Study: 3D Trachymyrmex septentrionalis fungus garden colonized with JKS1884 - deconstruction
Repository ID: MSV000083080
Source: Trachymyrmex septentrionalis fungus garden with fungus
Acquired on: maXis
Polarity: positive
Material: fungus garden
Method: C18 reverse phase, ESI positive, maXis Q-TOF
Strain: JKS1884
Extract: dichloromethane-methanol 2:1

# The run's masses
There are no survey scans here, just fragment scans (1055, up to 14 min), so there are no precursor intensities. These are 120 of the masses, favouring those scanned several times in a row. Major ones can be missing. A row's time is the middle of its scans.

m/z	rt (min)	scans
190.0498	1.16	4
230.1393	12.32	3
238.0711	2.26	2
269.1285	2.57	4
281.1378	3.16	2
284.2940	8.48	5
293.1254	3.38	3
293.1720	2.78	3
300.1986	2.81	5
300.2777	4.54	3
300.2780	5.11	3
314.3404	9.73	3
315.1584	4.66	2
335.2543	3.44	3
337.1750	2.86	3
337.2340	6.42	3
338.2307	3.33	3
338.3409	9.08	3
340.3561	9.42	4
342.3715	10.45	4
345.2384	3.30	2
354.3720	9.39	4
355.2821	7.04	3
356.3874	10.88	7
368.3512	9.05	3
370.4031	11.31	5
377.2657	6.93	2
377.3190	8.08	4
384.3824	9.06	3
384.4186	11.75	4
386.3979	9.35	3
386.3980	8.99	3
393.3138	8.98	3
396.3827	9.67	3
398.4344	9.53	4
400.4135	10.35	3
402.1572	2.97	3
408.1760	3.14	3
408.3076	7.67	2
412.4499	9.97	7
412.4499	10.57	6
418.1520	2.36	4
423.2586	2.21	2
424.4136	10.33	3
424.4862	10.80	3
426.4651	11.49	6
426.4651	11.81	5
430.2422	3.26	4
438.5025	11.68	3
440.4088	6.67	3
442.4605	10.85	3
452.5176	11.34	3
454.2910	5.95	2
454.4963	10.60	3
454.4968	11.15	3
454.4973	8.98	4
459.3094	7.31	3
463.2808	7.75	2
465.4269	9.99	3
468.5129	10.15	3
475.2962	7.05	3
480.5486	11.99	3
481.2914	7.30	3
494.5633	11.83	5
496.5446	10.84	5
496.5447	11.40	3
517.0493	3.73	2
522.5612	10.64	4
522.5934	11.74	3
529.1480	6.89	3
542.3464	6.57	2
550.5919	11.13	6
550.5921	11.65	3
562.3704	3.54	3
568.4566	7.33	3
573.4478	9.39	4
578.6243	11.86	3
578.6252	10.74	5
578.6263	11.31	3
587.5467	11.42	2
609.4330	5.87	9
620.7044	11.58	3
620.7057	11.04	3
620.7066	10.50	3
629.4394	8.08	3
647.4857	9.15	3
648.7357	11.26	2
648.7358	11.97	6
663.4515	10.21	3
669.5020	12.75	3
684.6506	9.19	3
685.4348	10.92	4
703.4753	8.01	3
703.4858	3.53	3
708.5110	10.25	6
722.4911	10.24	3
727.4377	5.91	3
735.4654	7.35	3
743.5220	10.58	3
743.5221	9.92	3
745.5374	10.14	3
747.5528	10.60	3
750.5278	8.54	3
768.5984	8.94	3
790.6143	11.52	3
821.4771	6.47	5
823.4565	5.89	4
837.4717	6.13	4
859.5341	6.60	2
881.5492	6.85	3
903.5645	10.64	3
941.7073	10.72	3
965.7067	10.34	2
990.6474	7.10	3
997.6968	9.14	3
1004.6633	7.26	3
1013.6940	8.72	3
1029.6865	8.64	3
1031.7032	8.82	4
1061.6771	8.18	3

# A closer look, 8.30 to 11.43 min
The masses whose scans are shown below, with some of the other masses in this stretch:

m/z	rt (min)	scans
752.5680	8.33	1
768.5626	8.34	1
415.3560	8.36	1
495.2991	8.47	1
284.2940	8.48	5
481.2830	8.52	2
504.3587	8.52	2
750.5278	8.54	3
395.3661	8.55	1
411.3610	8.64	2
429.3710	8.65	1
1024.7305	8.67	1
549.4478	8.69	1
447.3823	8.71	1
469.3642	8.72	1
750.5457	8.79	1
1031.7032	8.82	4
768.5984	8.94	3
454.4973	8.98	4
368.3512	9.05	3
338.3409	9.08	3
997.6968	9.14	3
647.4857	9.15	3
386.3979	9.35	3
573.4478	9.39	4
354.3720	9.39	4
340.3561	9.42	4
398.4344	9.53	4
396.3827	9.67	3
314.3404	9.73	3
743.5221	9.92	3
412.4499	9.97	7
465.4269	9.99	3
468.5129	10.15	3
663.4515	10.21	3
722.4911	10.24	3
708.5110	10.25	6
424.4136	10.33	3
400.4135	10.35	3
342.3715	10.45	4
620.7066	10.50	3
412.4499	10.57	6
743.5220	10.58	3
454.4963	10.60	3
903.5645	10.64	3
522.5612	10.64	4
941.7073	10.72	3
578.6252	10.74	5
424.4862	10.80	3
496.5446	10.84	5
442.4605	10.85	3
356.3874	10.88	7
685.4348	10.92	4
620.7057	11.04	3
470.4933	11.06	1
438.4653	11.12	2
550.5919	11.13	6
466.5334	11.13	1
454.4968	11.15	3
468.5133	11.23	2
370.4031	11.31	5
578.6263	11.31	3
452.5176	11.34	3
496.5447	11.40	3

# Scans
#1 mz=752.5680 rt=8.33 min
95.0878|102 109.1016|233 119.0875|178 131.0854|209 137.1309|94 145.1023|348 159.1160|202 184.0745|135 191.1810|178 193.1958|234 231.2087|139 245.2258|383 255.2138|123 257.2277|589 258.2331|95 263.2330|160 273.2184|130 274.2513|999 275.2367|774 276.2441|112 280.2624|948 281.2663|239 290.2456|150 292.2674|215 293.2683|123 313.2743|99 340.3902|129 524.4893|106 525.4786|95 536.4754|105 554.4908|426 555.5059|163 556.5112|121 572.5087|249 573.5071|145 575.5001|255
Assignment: Likely the lipid HexCer 37:4;O3 (C43H77NO9, [M+H]+). Confidence 0.77.
Fragment ions:
  m/z 556.5112 C37H66NO2+
  m/z 313.2743 C19H37O3+
  m/z 276.2441 C19H32O+•
  m/z 275.2367 C19H31O+
  m/z 257.2277 C19H29+
  m/z 245.2258 C18H29+
  m/z 193.1958 C14H25+
  m/z 145.1023 C11H13+
  m/z 131.0854 C10H11+
  m/z 109.1016 C8H13+

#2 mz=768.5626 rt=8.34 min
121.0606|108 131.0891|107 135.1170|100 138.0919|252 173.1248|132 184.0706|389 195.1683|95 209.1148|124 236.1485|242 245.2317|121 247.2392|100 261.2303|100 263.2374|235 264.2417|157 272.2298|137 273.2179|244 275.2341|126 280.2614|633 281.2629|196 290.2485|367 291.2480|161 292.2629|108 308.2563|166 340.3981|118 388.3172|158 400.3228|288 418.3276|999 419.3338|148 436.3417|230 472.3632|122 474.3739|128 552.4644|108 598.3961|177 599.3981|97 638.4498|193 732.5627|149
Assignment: Small ions: 138.0919 C8H12NO+, 135.1170 C10H15+. No formula scored well. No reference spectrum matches.

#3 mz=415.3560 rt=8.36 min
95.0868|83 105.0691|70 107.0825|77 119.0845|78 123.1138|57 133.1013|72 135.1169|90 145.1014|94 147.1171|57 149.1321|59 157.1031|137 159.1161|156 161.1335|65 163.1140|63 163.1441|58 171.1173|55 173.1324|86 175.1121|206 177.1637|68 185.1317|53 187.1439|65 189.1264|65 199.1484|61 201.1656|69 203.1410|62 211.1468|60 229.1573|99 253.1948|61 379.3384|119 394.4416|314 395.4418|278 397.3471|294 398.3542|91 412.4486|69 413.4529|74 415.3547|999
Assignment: Losses from the precursor: H2O to 397.3471. Small ions: 173.1324 C13H17+, 171.1173 C13H15+, 163.1441 C7H19N2O2+, 161.1335 C12H17+, 149.1321 C11H17+, 147.1171 C11H15+, 145.1014 C11H13+, 135.1169 C10H15+, 133.1013 C10H13+. No formula scored well. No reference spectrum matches.

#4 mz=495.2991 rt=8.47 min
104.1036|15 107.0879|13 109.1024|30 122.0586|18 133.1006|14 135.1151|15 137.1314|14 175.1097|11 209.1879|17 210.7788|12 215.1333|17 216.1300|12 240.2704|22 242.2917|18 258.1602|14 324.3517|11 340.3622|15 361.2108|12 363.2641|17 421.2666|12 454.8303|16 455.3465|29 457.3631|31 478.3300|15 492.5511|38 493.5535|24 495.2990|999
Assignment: Ion formula C29H45NaO3P+; adduct and structure open. This ion alone may not settle the call.

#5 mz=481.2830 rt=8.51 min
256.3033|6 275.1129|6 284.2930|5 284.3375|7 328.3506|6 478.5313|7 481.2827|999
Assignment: Ion formula C28H43NaO3P+; adduct and structure open. This ion alone may not settle the call.

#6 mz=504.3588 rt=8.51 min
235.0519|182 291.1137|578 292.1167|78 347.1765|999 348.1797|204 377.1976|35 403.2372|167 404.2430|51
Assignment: Tentatively bis(2,4-ditert-butylphenyl) ethyl phosphite, CCOP(Oc1ccc(C(C)(C)C)cc1C(C)(C)C)Oc1ccc(C(C)(C)C)cc1C(C)(C)C (C30H47O3P, [M+NH4]+). A better scan would help confirm this. Confidence 0.58.
Candidates for C30H47O3P [M+NH4]+, with the chance of each:
  58% bis(2,4-ditert-butylphenyl) ethyl phosphite, CCOP(Oc1ccc(C(C)(C)C)cc1C(C)(C)C)Oc1ccc(C(C)(C)C)cc1C(C)(C)C
  42% something else
Fragment ions:
  m/z 347.1765 C20H28O3P+
  m/z 291.1137 C16H20O3P+
  m/z 235.0519 C12H12O3P+

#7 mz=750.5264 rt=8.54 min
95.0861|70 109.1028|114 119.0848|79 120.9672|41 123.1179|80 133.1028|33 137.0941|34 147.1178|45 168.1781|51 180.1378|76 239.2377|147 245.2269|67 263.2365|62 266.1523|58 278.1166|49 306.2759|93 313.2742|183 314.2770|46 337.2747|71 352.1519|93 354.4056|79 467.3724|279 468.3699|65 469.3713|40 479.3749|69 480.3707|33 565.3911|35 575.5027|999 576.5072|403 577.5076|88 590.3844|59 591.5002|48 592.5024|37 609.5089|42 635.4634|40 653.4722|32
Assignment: Ion formula probably C39H77NO10P+.
Fragment ions:
  m/z 635.4634 C34H68O8P+
  m/z 609.5089 C37H69O6+
  m/z 591.5002 C37H67O5+
  m/z 590.3844 C30H57NO8P+
  m/z 575.5027 C37H67O4+
  m/z 479.3749 C29H51O5+
  m/z 468.3699 C27H50NO5+
  m/z 467.3724 C28H51O5+
  m/z 352.1519 C14H27NO7P+
  m/z 337.2747 C21H37O3+
  m/z 313.2742 C19H37O3+
  m/z 266.1523 C11H25NO4P+
  m/z 263.2365 C18H31O+
  m/z 245.2269 C18H29+
  m/z 239.2377 C16H31O+
  m/z 180.1378 C11H18NO+
  m/z 147.1178 C11H15+
  m/z 123.1179 C9H15+
  m/z 119.0848 C9H11+
  m/z 95.0861 C7H11+

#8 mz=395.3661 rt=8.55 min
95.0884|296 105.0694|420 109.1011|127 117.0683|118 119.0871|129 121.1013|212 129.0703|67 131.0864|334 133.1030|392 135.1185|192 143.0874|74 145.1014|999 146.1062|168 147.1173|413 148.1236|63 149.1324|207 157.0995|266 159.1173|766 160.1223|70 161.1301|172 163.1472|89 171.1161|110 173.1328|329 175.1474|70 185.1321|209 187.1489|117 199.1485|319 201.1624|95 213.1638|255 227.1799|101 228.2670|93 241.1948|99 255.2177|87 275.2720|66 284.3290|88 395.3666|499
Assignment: Ion formula probably C29H47+. Confidence 0.88. Class: Steroids and steroid derivatives.
Candidates, with the chance of each:
  19% Ikshusterol, CCC(CCC(C)C1CCC2C3C(O)C=C4CC(O)CCC4(C)C3CCC12C)C(C)C as [M+H-2H2O]+
  4% Stigmast-4-ene-3,6-diol, CCC(CCC(C)C1CCC2C3CC(O)C4=CC(O)CCC4(C)C3CCC12C)C(C)C as [M+H-2H2O]+
  4% CCC(CCC(C)C1CCC2C3C=CC4=CC=CCC4(C)C3CCC12C)C(C)C as [M+H]+
  73% something else
Fragment ions:
  m/z 395.3666 precursor
  m/z 241.1948 C18H25+
  m/z 227.1799 C17H23+
  m/z 213.1638 C16H21+
  m/z 199.1485 C15H19+
  m/z 187.1489 C14H19+
  m/z 185.1321 C14H17+
  m/z 175.1474 C13H19+
  m/z 173.1328 C13H17+
  m/z 171.1161 C13H15+
  m/z 159.1173 C12H15+
  m/z 149.1324 C11H17+
  m/z 147.1173 C11H15+
  m/z 145.1014 C11H13+
  m/z 131.0864 C10H11+
  m/z 129.0703 C10H9+
  m/z 121.1013 C9H13+
  m/z 109.1011 C8H13+
  m/z 105.0694 C8H9+

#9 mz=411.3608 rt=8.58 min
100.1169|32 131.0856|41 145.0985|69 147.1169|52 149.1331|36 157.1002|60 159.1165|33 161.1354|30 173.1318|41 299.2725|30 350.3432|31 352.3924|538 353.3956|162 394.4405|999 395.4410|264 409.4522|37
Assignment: Ion formula probably C29H47O+. This ion alone may not settle the call. Some main peaks are unassigned, so the spectrum may be mixed.

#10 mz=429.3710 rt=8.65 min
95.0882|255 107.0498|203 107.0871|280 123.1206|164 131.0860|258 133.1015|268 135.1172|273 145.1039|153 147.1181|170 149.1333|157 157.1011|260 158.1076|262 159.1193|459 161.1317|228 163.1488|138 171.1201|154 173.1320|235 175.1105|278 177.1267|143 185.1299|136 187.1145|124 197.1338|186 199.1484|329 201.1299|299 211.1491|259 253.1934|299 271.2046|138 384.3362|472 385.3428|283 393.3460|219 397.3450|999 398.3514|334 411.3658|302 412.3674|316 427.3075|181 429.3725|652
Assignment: Ion formula C29H49O2+; adduct and structure open. A better scan would help confirm this.

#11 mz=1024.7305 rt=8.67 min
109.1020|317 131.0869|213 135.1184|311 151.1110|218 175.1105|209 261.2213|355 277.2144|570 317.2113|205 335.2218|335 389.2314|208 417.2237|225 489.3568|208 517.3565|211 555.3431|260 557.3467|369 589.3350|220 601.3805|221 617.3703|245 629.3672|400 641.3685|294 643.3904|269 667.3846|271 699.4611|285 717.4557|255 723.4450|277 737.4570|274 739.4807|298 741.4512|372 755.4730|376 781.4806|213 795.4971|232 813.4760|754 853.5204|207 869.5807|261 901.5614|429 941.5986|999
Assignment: Small ions: 109.1020 C8H13+. No formula scored well. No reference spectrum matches.

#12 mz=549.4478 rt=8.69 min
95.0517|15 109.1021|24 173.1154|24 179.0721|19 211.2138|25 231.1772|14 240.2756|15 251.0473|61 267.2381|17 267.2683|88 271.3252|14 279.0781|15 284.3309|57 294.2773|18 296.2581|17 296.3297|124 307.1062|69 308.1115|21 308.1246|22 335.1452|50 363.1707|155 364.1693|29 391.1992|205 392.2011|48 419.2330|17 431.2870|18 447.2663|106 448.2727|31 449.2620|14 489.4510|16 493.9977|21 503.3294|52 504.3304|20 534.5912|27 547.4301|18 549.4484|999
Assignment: Ion formula C32H62NaO5+; adduct and structure open. This ion alone may not settle the call.

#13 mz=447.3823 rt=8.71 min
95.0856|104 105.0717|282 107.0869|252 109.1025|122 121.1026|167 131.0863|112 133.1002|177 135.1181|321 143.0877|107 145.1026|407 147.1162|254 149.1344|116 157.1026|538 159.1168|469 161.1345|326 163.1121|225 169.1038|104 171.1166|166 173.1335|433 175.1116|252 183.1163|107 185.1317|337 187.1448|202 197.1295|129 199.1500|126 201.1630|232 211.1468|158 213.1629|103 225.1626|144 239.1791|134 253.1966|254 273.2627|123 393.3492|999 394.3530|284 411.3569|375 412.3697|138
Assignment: Ion formula probably C29H51O3+. This ion alone may not settle the call.

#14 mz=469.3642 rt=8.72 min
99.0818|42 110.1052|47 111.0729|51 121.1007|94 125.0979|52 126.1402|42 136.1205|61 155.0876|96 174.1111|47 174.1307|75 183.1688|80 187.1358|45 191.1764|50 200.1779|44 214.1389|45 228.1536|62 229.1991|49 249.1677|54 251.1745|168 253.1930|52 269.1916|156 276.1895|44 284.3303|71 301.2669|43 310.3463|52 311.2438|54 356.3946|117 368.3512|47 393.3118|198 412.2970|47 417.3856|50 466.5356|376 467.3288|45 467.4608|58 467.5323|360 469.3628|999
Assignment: Small ions: 121.1007 C9H13+. No formula scored well. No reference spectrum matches.

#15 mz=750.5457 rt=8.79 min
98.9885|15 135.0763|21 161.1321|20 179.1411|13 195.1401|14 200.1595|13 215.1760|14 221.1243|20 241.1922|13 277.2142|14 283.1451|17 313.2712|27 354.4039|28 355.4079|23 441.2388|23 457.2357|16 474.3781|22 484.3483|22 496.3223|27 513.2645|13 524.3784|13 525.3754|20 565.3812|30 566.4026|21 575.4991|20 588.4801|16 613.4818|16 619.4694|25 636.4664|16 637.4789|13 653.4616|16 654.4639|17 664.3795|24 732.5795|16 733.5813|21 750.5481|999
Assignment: Ion formula C41H77NNaO9+; adduct and structure open. A better scan would help confirm this.

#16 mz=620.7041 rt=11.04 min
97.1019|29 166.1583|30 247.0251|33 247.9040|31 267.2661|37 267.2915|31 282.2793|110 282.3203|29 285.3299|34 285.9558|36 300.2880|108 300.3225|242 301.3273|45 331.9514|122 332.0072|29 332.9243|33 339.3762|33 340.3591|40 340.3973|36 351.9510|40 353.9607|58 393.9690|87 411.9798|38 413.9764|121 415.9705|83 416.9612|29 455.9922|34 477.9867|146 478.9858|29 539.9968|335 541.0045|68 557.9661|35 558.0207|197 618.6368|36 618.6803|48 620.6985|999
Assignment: Reads as inorganic or metal-containing ion. A better scan would help confirm this. Confidence 0.78.

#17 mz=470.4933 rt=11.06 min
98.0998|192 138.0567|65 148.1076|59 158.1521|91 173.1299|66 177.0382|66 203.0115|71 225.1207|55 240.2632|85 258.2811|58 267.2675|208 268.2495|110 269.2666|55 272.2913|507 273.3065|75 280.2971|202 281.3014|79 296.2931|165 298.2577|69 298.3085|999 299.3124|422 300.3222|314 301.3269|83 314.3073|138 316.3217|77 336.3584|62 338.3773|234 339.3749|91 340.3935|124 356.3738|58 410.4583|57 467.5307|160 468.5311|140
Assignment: Ion formula probably C30H64NO2+. Some main peaks are unassigned, so the spectrum may be mixed.

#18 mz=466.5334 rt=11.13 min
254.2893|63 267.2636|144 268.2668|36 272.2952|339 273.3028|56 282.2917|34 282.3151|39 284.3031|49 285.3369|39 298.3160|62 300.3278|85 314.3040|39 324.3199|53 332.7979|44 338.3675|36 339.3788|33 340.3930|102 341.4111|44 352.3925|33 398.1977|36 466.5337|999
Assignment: Ion formula probably C32H68N+.

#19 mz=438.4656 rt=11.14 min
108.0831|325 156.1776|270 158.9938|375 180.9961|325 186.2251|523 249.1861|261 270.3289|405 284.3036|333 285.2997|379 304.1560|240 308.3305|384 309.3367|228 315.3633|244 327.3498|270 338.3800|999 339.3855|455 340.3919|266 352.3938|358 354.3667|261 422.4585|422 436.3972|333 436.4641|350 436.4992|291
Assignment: Ion formula probably C29H60NO+.

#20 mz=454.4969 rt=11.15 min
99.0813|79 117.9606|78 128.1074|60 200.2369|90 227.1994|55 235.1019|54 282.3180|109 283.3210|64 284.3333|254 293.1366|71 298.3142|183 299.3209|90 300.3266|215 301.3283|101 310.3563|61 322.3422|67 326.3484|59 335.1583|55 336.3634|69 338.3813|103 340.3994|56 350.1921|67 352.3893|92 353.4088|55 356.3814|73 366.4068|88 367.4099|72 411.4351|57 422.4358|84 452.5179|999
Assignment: Small ions: 128.1074 C7H14NO+, 99.0813 C6H11O+. No formula scored well. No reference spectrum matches.

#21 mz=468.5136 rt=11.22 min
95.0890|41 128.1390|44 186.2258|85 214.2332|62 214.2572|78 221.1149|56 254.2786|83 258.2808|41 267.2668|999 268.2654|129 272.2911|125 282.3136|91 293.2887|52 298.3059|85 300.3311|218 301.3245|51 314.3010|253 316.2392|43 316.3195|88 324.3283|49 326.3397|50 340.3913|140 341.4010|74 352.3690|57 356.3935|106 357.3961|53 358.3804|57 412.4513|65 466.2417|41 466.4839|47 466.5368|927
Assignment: Ion formula probably C31H66NO+. A better scan would help confirm this. Some main peaks are unassigned, so the spectrum may be mixed.

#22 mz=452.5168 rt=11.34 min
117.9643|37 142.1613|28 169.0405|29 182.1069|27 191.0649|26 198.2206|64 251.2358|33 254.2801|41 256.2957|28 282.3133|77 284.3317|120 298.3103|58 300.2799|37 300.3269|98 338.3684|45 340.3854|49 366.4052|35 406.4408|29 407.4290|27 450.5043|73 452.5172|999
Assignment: Ion formula probably C31H66N+. A better scan would help confirm this.

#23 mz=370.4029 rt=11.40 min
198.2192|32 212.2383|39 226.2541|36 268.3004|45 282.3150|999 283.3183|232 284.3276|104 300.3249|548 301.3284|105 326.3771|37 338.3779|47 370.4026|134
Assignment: Ion formula probably C24H52NO+. A better scan would help confirm this. Confidence 0.70.
Fragment ions:
  m/z 370.4026 precursor
  m/z 338.3779 C23H48N+ (CH4O lost)
  m/z 282.3150 C19H40N+ (C5H12O lost)
  m/z 268.3004 C18H38N+

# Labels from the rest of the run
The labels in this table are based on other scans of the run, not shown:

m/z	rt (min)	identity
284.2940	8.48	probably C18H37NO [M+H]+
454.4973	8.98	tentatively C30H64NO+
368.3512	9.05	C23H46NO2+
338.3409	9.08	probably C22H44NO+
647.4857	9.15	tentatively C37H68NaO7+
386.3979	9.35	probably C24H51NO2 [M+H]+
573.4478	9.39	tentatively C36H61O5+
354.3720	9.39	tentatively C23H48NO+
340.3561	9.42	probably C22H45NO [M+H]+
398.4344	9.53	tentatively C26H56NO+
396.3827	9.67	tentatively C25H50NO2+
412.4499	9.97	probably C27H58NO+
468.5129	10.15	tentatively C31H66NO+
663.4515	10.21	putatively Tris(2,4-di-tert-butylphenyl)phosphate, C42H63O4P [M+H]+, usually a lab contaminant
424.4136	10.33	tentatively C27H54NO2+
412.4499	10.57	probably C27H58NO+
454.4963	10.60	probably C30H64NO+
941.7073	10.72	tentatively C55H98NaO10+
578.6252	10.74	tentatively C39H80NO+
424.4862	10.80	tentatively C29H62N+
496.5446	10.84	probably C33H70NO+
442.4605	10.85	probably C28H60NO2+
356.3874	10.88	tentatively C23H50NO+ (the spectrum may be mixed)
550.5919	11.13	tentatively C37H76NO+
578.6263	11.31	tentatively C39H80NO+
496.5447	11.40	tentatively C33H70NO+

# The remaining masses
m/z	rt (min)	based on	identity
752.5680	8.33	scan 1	likely HexCer 37:4;O3, C43H77NO9 [M+H]+
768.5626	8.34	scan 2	not assigned
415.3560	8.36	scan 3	not assigned
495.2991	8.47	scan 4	probably C29H45NaO3P+
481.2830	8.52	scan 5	probably C28H43NaO3P+
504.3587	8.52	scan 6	tentatively bis(2,4-ditert-butylphenyl) ethyl phosphite, C30H47O3P [M+NH4]+, usually a lab contaminant
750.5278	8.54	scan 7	tentatively C39H77NO10P+
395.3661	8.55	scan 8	tentatively C29H47+
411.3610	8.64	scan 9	tentatively C29H47O+ (the spectrum may be mixed)
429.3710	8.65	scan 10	probably C29H49O2+
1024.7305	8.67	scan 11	not assigned
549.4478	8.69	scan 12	probably C32H62NaO5+
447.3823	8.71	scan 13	tentatively C29H51O3+
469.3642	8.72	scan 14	not assigned
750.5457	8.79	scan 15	probably C41H77NNaO9+
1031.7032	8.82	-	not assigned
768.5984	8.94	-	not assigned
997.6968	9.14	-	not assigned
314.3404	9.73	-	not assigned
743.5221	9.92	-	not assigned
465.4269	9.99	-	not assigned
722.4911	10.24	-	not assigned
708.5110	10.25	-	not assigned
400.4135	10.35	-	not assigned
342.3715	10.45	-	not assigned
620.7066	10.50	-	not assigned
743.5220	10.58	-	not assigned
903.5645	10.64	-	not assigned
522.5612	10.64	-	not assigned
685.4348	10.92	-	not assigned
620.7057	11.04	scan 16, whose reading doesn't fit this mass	not assigned
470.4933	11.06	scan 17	tentatively C30H64NO2+ (the spectrum may be mixed)
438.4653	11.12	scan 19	tentatively C29H60NO+
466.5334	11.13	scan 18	tentatively C32H68N+
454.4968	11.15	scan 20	not assigned
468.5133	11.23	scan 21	tentatively C31H66NO+ (the spectrum may be mixed)
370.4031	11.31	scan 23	tentatively C24H52NO+
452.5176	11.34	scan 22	tentatively C31H66N+